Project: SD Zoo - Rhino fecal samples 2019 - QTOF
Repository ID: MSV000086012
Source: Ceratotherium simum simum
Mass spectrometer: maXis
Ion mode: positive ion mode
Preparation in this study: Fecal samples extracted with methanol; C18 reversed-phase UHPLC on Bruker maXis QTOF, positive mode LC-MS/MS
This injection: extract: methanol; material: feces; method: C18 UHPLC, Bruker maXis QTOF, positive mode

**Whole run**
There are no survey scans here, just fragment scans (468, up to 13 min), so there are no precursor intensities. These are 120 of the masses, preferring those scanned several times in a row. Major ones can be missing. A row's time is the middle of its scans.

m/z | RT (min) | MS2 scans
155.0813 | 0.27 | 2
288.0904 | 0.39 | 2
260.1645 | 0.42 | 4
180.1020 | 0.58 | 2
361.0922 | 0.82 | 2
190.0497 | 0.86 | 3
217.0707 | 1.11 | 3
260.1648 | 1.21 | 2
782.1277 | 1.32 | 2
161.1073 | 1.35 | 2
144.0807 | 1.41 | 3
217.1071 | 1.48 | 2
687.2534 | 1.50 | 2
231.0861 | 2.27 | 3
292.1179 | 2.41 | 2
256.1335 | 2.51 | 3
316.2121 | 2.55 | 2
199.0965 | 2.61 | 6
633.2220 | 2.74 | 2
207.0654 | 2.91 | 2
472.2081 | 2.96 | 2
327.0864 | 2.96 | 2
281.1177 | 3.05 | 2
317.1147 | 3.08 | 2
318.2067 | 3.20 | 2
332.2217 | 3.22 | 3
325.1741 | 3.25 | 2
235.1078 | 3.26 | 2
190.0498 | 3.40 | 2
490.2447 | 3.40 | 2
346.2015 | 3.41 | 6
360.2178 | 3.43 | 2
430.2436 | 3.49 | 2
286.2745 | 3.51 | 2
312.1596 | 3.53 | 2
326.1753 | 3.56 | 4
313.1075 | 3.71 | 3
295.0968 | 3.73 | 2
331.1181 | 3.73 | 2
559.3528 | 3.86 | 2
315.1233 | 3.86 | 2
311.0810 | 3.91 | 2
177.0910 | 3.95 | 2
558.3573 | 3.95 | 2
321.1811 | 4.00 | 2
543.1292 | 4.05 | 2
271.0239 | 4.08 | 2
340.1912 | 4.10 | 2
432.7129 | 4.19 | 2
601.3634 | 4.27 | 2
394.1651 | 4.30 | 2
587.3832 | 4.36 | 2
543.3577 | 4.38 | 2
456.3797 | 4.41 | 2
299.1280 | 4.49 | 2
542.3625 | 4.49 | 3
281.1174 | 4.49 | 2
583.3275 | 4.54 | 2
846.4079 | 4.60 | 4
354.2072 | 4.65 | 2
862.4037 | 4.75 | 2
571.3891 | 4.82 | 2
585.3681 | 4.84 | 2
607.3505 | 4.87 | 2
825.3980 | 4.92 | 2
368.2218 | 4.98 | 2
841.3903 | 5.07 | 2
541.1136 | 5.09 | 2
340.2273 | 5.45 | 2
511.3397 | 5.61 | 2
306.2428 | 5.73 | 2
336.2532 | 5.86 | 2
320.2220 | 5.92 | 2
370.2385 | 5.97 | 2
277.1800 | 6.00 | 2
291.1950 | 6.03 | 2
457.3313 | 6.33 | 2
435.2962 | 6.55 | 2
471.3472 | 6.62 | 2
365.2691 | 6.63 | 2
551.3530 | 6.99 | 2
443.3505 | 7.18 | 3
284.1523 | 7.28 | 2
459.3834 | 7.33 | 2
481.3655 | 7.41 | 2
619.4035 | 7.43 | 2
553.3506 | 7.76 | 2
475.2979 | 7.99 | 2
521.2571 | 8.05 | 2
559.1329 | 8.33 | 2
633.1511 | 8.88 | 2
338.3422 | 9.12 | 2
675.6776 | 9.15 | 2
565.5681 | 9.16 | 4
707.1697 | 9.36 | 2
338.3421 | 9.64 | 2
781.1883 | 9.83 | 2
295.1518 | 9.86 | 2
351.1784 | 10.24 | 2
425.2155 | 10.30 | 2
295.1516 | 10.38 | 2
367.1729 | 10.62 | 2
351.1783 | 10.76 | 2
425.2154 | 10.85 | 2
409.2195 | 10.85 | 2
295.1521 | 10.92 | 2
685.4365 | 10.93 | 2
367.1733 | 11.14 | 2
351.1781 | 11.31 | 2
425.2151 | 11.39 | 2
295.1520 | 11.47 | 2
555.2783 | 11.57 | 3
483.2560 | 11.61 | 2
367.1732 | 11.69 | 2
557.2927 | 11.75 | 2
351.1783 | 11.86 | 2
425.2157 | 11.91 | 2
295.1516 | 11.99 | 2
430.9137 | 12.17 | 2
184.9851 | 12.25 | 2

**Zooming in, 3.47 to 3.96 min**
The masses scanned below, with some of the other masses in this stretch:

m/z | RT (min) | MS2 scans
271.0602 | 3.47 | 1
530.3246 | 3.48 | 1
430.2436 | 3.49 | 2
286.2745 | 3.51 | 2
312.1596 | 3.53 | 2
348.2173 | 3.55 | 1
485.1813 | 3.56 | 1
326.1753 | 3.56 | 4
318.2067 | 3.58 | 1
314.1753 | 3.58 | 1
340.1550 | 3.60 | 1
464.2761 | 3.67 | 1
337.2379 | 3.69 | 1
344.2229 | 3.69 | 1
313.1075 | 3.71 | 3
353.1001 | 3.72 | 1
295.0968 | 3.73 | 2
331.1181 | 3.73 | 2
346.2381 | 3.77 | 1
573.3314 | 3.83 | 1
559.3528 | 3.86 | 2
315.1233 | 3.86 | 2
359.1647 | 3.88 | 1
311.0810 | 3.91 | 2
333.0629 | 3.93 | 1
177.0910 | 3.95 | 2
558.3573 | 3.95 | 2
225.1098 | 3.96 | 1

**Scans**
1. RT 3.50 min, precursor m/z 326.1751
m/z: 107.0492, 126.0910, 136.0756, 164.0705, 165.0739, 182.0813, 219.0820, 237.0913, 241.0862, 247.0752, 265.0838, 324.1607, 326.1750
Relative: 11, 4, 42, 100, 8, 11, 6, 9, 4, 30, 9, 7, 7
Ion formula probably C20H24NO3+. Estimated probability 0.70.
Peaks: 107.0492 C7H7O+; 126.0910 C7H12NO+; 136.0756 C8H10NO+; 164.0705 C9H10NO2+; 182.0813 C9H12NO3+; 237.0913 C16H13O2+; 241.0862 C15H13O3+; 326.1750 C20H24NO3+ (precursor)

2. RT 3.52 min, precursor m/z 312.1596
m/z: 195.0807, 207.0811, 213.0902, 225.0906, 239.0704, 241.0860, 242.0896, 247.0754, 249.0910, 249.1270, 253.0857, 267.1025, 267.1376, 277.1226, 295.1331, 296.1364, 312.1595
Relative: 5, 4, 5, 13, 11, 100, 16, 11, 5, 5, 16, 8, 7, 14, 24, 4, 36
Composition C19H22NO3+; not identified further. Estimated probability 0.99.
Peaks: 195.0807 C14H11O+; 207.0811 C15H11O+; 213.0902 C14H13O2+; 225.0906 C15H13O2+; 239.0704 C15H11O3+; 241.0860 C15H13O3+; 249.0910 C17H13O2+; 249.1270 C18H17O+; 253.0857 C16H13O3+; 267.1025 C17H15O3+; 267.1376 C18H19O2+; 277.1226 C19H17O2+; 295.1331 C19H19O3+; 312.1595 C19H22NO3+ (precursor)

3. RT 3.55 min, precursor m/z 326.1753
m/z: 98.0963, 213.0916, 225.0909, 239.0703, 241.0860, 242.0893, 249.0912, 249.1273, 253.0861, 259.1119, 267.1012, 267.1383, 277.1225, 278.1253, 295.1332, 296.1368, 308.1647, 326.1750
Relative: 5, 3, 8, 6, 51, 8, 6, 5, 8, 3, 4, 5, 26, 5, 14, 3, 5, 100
Composition C20H24NO3+; not identified further. Estimated probability 0.99.
Peaks: 98.0963 C6H12N+; 213.0916 C14H13O2+; 225.0909 C15H13O2+; 239.0703 C15H11O3+; 241.0860 C15H13O3+; 249.0912 C17H13O2+; 249.1273 C18H17O+; 253.0861 C16H13O3+; 259.1119 C19H15O+; 267.1012 C17H15O3+; 267.1383 C18H19O2+; 277.1225 C19H17O2+; 295.1332 C19H19O3+; 308.1647 C20H22NO2+; 326.1750 C20H24NO3+ (precursor)

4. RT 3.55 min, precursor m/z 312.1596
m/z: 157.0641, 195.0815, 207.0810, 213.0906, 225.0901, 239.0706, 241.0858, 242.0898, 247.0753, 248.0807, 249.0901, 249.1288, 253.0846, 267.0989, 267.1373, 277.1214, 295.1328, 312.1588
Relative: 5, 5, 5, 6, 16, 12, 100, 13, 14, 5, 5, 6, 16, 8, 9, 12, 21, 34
Composition C19H22NO3+; not identified further. Estimated probability 0.99.
Peaks: 157.0641 C11H9O+; 195.0815 C14H11O+; 207.0810 C15H11O+; 213.0906 C14H13O2+; 225.0901 C15H13O2+; 239.0706 C15H11O3+; 241.0858 C15H13O3+; 249.0901 C17H13O2+; 253.0846 C16H13O3+; 267.1373 C18H19O2+; 277.1214 C19H17O2+; 295.1328 C19H19O3+; 312.1588 C19H22NO3+ (precursor)

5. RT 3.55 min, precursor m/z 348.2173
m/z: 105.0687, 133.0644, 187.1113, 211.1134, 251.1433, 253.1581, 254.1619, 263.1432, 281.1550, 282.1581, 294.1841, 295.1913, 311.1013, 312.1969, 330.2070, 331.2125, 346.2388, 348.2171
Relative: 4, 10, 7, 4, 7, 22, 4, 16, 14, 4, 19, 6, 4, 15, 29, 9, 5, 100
Composition C20H30NO4+; not identified further. Estimated probability 0.99.
Peaks: 133.0644 C9H9O+; 187.1113 C13H15O+; 251.1433 C18H19O+; 253.1581 C18H21O+; 263.1432 C19H19O+; 281.1550 C19H21O2+; 294.1841 C20H24NO+; 295.1913 C17H27O4+; 312.1969 C20H26NO2+; 330.2070 C20H28NO3+; 348.2171 C20H30NO4+ (precursor)

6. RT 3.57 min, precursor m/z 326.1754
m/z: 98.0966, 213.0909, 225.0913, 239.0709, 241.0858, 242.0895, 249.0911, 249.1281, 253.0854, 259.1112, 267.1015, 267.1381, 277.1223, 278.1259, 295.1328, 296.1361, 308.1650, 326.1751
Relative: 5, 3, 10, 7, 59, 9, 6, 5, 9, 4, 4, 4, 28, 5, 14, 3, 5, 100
Composition C20H24NO3+; not identified further. Estimated probability 0.99.
Peaks: 98.0966 C6H12N+; 213.0909 C14H13O2+; 225.0913 C15H13O2+; 239.0709 C15H11O3+; 241.0858 C15H13O3+; 249.0911 C17H13O2+; 249.1281 C18H17O+; 253.0854 C16H13O3+; 259.1112 C19H15O+; 267.1015 C17H15O3+; 267.1381 C18H19O2+; 277.1223 C19H17O2+; 295.1328 C19H19O3+; 308.1650 C20H22NO2+; 326.1751 C20H24NO3+ (precursor)

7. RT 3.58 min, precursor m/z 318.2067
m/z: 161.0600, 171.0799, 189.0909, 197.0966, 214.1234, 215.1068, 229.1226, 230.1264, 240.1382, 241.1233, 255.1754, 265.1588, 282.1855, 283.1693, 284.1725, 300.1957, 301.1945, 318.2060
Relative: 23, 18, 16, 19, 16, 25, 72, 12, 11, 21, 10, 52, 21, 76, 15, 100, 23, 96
Composition C19H28NO3+; not identified further. Estimated probability 0.98.
Peaks: 161.0600 C10H9O2+; 171.0799 C12H11O+; 189.0909 C12H13O2+; 214.1234 C14H16NO+; 215.1068 C14H15O2+; 229.1226 C15H17O2+; 240.1382 C16H18NO+; 241.1233 C16H17O2+; 255.1754 C18H23O+; 265.1588 C19H21O+; 282.1855 C19H24NO+; 283.1693 C19H23O2+; 300.1957 C19H26NO2+; 318.2060 C19H28NO3+ (precursor)

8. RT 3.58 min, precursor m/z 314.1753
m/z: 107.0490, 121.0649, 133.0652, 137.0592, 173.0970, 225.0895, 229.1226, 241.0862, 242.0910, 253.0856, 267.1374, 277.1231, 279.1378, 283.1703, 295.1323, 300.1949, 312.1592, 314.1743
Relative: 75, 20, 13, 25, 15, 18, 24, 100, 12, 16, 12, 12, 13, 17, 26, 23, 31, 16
Mass differences fit H2O + NH3 to 279.1378. Formula candidates: C19H24NO3+ 0.68. Assuming C19H24NO3+: fragments: 279.1378 C19H19O2+, 267.1374 C18H19O2+, 241.0862 C15H13O3+, 229.1226 C15H17O2+, 173.0970 C12H13O+, 137.0592 C8H9O2+, 133.0652 C9H9O+, 121.0649 C8H9O+, 107.0490 C7H7O+.

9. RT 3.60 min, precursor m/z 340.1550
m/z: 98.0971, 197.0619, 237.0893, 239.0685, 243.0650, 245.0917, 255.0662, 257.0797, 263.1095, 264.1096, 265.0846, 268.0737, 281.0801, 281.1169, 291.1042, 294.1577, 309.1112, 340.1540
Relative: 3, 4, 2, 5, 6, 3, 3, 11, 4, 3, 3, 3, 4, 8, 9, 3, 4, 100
Ion formula probably C20H22NO4+. Estimated probability 0.90.
Peaks: 98.0971 C6H12N+; 243.0650 C14H11O4+; 255.0662 C15H11O4+; 257.0797 C15H13O4+; 265.0846 C17H13O3+; 268.0737 C16H12O4+•; 281.0801 C17H13O4+; 281.1169 C18H17O3+; 309.1112 C19H17O4+; 340.1540 C20H22NO4+ (precursor)

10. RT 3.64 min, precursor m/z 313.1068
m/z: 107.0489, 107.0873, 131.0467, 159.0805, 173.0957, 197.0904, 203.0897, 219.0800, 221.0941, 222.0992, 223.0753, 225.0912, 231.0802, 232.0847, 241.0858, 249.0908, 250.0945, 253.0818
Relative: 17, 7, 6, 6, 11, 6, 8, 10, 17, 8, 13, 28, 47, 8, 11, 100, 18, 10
C18H17O5+; most likely C18H16O5 as [M+H]+. No structure assigned. Estimated probability 0.92.
Peaks: 107.0489 C7H7O+; 159.0805 C11H11O+; 173.0957 C12H13O+; 219.0800 C16H11O+; 223.0753 C15H11O2+; 225.0912 C15H13O2+; 231.0802 C17H11O+; 241.0858 C15H13O3+; 249.0908 C17H13O2+

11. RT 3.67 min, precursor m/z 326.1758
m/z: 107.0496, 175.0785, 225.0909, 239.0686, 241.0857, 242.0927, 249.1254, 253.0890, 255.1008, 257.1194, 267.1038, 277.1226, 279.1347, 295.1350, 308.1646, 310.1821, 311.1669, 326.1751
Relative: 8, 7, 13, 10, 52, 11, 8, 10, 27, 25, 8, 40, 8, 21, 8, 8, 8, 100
C20H24NO3+; most likely C20H23NO3 as [M+H]+. No structure assigned. A better scan would help confirm this. Estimated probability 0.91.
Peaks: 107.0496 C7H7O+; 225.0909 C15H13O2+; 241.0857 C15H13O3+; 242.0927 C15H14O3+•; 255.1008 C16H15O3+; 257.1194 C19H15N+•; 277.1226 C19H17O2+; 308.1646 C20H22NO2+; 326.1751 C20H24NO3+ (precursor)

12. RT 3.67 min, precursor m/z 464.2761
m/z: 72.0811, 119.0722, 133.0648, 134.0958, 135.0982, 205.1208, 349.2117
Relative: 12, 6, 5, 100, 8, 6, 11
Ion formula probably C24H38N3O6+. Another ion of the same compound would help confirm this. Estimated probability 0.62.
Peaks: 72.0811 C4H10N+; 133.0648 C9H9O+; 134.0958 C9H12N+; 349.2117 C19H29N2O4+

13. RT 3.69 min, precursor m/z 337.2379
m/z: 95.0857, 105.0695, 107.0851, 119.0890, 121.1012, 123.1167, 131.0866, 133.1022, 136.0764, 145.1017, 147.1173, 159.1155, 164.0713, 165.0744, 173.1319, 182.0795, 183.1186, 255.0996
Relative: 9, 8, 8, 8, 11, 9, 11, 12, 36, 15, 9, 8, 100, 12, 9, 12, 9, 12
C20H33O4+; most likely C20H32O4 as [M+H]+. No structure assigned. Some main peaks are unassigned, so the spectrum may be mixed.

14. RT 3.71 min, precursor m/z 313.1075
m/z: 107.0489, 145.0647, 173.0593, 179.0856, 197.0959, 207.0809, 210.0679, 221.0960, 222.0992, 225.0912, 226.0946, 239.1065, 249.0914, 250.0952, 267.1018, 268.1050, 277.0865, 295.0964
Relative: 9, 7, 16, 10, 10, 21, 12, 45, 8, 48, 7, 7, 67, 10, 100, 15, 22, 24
Composition C18H17O5+; not identified further. Estimated probability 1.00.
Peaks: 107.0489 C7H7O+; 145.0647 C10H9O+; 173.0593 C11H9O2+; 179.0856 C14H11+; 197.0959 C14H13O+; 207.0809 C15H11O+; 210.0679 C14H10O2+•; 221.0960 C16H13O+; 225.0912 C15H13O2+; 239.1065 C16H15O2+; 249.0914 C17H13O2+; 267.1018 C17H15O3+; 277.0865 C18H13O3+; 295.0964 C18H15O4+

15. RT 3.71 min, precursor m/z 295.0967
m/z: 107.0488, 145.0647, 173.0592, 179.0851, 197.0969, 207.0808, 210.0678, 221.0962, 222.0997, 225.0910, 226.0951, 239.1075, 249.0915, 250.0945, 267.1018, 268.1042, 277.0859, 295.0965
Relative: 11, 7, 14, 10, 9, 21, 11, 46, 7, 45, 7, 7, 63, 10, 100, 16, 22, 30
Composition C18H15O4+; not identified further. Estimated probability 1.00.
Peaks: 107.0488 C7H7O+; 145.0647 C10H9O+; 173.0592 C11H9O2+; 179.0851 C14H11+; 197.0969 C14H13O+; 207.0808 C15H11O+; 210.0678 C14H10O2+•; 221.0962 C16H13O+; 225.0910 C15H13O2+; 239.1075 C16H15O2+; 249.0915 C17H13O2+; 267.1018 C17H15O3+; 277.0859 C18H13O3+; 295.0965 C18H15O4+ (precursor)

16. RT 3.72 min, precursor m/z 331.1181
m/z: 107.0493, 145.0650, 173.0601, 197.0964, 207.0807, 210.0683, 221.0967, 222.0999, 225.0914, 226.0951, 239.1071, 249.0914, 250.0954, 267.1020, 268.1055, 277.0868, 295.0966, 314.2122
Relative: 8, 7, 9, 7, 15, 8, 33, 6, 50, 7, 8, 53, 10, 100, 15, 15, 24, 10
C18H19O6+; most likely C18H18O6 as [M+H]+. No structure assigned. Estimated probability 0.99.
Peaks: 107.0493 C7H7O+; 145.0650 C10H9O+; 173.0601 C11H9O2+; 197.0964 C14H13O+; 207.0807 C15H11O+; 221.0967 C16H13O+; 225.0914 C15H13O2+; 239.1071 C16H15O2+; 249.0914 C17H13O2+; 267.1020 C17H15O3+; 277.0868 C18H13O3+; 295.0966 C18H15O4+

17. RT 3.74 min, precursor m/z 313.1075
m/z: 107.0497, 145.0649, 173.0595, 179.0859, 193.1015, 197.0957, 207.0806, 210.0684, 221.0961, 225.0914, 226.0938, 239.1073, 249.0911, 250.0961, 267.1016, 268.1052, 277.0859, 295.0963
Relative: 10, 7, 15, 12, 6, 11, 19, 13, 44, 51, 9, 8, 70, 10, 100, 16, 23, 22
Elutes with scan 16, and together they fit one molecule, C18H18O6, as [M+H]+ there and [M+H-H2O]+ here. That would make the ion C18H17O5+.
Peaks: 107.0497 C7H7O+; 145.0649 C10H9O+; 173.0595 C11H9O2+; 179.0859 C14H11+; 193.1015 C15H13+; 197.0957 C14H13O+; 207.0806 C15H11O+; 210.0684 C14H10O2+•; 221.0961 C16H13O+; 225.0914 C15H13O2+; 239.1073 C16H15O2+; 249.0911 C17H13O2+; 267.1016 C17H15O3+; 277.0859 C18H13O3+; 295.0963 C18H15O4+

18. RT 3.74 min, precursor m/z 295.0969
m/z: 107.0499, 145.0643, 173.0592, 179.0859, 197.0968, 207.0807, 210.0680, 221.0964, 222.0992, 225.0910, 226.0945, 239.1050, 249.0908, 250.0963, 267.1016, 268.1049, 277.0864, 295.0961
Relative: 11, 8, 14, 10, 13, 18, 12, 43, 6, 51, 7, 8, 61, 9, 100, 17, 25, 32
Appears at about the same time as scan 16, and the two masses fit one molecule, C18H18O6, as [M+H]+ there and [M+H-2H2O]+ here. That would make the ion C18H15O4+.
Peaks: 107.0499 C7H7O+; 145.0643 C10H9O+; 173.0592 C11H9O2+; 179.0859 C14H11+; 197.0968 C14H13O+; 207.0807 C15H11O+; 210.0680 C14H10O2+•; 221.0964 C16H13O+; 225.0910 C15H13O2+; 249.0908 C17H13O2+; 267.1016 C17H15O3+; 277.0864 C18H13O3+; 295.0961 C18H15O4+ (precursor)

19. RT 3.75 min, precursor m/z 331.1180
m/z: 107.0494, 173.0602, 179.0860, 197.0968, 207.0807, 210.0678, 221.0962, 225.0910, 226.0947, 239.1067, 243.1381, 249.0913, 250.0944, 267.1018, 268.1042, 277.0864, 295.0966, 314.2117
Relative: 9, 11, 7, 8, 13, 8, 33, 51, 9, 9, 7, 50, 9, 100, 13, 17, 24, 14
C18H19O6+; most likely C18H18O6 as [M+H]+. No structure assigned. Estimated probability 0.98.
Peaks: 107.0494 C7H7O+; 173.0602 C11H9O2+; 179.0860 C14H11+; 197.0968 C14H13O+; 207.0807 C15H11O+; 221.0962 C16H13O+; 225.0910 C15H13O2+; 239.1067 C16H15O2+; 243.1381 C16H19O2+; 249.0913 C17H13O2+; 267.1018 C17H15O3+; 277.0864 C18H13O3+; 295.0966 C18H15O4+

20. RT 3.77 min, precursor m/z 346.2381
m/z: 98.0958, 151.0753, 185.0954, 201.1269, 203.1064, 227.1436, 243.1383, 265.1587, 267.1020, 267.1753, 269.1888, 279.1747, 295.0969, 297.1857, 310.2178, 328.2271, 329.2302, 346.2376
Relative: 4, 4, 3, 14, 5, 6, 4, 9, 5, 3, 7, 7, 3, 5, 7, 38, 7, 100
C21H32NO3+; most likely C21H31NO3 as [M+H]+. No structure assigned. Estimated probability 0.93.
Peaks: 98.0958 C6H12N+; 151.0753 C9H11O2+; 185.0954 C13H13O+; 201.1269 C14H17O+; 203.1064 C13H15O2+; 227.1436 C16H19O+; 243.1383 C16H19O2+; 265.1587 C19H21O+; 267.1753 C19H23O+; 269.1888 C19H25O+; 279.1747 C20H23O+; 297.1857 C20H25O2+; 310.2178 C21H28NO+; 328.2271 C21H30NO2+; 346.2376 C21H32NO3+ (precursor)

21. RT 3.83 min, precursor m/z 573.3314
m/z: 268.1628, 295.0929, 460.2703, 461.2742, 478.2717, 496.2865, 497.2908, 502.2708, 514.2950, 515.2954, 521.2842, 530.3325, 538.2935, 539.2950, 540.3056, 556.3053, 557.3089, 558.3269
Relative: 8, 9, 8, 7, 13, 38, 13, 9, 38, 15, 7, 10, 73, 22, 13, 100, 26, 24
Mass differences fit NH3 to 556.3053, H2O + NH3 to 538.2935.

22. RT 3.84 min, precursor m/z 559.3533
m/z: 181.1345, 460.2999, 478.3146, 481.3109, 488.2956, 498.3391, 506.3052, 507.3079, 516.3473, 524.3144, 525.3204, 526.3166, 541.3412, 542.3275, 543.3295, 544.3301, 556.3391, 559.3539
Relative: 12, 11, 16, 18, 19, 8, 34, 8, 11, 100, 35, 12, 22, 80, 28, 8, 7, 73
Mass differences fit NH3 to 542.3275, H2O to 541.3412, H2O + NH3 to 524.3144, HNCO to 516.3473.

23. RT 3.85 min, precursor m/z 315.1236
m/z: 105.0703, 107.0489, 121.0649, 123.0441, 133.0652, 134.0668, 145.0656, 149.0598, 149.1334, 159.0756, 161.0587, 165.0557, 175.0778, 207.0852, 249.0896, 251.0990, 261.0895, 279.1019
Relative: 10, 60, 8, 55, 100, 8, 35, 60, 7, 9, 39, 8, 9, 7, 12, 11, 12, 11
C18H19O5+; most likely C18H18O5 as [M+H]+. No structure assigned. Estimated probability 0.90.
Peaks: 105.0703 C8H9+; 107.0489 C7H7O+; 121.0649 C8H9O+; 123.0441 C7H7O2+; 133.0652 C9H9O+; 145.0656 C10H9O+; 149.0598 C9H9O2+; 279.1019 C18H15O3+
Structure candidates for C18H18O5 [M+H]+, most likely first: 21% 5-Hydroxyenterolactone, O=C1OCC(Cc2cccc(O)c2)C1Cc1cc(O)cc(O)c1; 10% 4'-Hydroxyenterolactone, O=C1OCC(Cc2ccc(O)c(O)c2)C1Cc1cccc(O)c1; 8% 4-Hydroxyenterolactone, O=C1OCC(Cc2cccc(O)c2)C1Cc1ccc(O)c(O)c1; 4% 2-Hydroxyenterolactone, O=C1OCC(Cc2cccc(O)c2)C1Cc1cccc(O)c1O; 4% 6-Hydroxyenterolactone, O=C1OCC(Cc2cccc(O)c2)C1Cc1cc(O)ccc1O; 53% none of these

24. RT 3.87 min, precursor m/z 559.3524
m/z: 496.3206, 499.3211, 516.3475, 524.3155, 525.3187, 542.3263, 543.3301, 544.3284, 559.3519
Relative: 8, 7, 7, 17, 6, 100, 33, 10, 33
Mass differences fit NH3 to 542.3263, H2O + NH3 to 524.3155. Formula candidates: C28H52N2O7P+ 0.29.

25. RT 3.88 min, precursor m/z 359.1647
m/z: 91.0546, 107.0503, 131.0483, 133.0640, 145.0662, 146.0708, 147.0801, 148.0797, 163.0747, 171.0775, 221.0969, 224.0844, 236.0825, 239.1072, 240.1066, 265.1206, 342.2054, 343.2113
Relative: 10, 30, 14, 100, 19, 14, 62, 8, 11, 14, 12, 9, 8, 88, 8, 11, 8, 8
Ion formula probably C24H23O3+. Estimated probability 0.62.
Peaks: 91.0546 C7H7+; 131.0483 C9H7O+; 133.0640 C9H9O+; 147.0801 C10H11O+; 163.0747 C10H11O2+; 221.0969 C16H13O+; 239.1072 C16H15O2+

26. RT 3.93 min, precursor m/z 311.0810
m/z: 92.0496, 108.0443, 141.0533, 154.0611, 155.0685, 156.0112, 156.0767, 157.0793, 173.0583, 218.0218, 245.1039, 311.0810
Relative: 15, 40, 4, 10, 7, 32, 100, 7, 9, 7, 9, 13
Likely Sulfadimethoxine, COc1cc(NS(=O)(=O)c2ccc(N)cc2)nc(OC)n1 (C12H14N4O4S, [M+H]+). Estimated probability 0.79. Class: Benzene and substituted derivatives.
Peaks: 92.0496 C6H6N+ (piece *c1ccc(N)cc1); 108.0443 C6H6NO+; 154.0611 C6H8N3O2+ (piece *Nc1cc(OC)nc(OC)n1); 156.0112 C6H6NO2S+ (piece *S(=O)(=O)c1ccc(N)cc1); 156.0767 C6H10N3O2+ (piece *Nc1cc(OC)nc(OC)n1); 245.1039 C12H13N4O2+; 311.0810 C12H15N4O4S+ (precursor)
Structure candidates for C12H14N4O4S [M+H]+, most likely first: 79% Sulfadimethoxine, COc1cc(NS(=O)(=O)c2ccc(N)cc2)nc(OC)n1; 9% sulphamoprine, COc1cc(OC)nc(NS(=O)(=O)c2ccc(N)cc2)n1; 5% Sulfadoxine, COc1ncnc(NS(=O)(=O)c2ccc(N)cc2)c1OC; 7% none of these

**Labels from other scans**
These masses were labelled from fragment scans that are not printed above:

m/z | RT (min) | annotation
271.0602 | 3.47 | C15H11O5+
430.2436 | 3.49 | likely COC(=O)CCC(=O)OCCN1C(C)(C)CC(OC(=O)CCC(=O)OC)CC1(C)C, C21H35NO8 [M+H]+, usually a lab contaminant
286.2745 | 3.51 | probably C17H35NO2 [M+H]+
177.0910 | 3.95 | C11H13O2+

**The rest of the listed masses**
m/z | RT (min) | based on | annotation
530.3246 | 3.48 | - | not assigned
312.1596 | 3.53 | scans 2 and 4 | C19H22NO3+
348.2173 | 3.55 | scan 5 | C20H30NO4+
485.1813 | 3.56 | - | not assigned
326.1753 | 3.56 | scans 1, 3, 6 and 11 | probably C20H23NO3 [M+H]+
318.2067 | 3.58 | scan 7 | C19H28NO3+
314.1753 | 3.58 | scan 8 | not assigned
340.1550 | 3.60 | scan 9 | tentatively C20H22NO4+
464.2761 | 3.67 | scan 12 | tentatively C24H38N3O6+
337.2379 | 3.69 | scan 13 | probably C20H32O4 [M+H]+ (the spectrum may be mixed)
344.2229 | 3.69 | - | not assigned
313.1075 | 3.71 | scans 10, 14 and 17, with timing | probably [M+H-H2O]+ of the molecule that gives 331.1181 (C18H18O6)
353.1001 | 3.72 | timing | probably [M+Na]+ of the molecule that gives 331.1181 (C18H18O6)
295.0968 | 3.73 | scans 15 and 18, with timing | probably [M+H-2H2O]+ of the molecule that gives 331.1181 (C18H18O6)
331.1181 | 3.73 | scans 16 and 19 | probably C18H18O6 [M+H]+
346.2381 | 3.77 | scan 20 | probably C21H31NO3 [M+H]+
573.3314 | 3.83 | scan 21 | not assigned
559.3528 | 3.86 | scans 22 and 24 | not assigned
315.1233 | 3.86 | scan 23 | probably C18H18O5 [M+H]+
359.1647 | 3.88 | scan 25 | tentatively C24H23O3+
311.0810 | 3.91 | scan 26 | likely Sulfadimethoxine, C12H14N4O4S [M+H]+, often an added standard
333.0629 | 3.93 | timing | probably [M+Na]+ of the molecule that gives 311.0810 (likely Sulfadimethoxine), often an added standard
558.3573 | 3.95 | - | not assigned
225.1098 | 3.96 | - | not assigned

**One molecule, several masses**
- At 3.73 min, 4 masses probably come from one molecule, C18H18O6: 331.1181 [M+H]+, 353.1001 [M+Na]+, 313.1075 [M+H-H2O]+ and 295.0968 [M+H-2H2O]+.
- At 3.91 min, 2 masses probably come from one molecule, likely Sulfadimethoxine (C12H14N4O4S), often an added standard: 311.0810 [M+H]+ and 333.0629 [M+Na]+.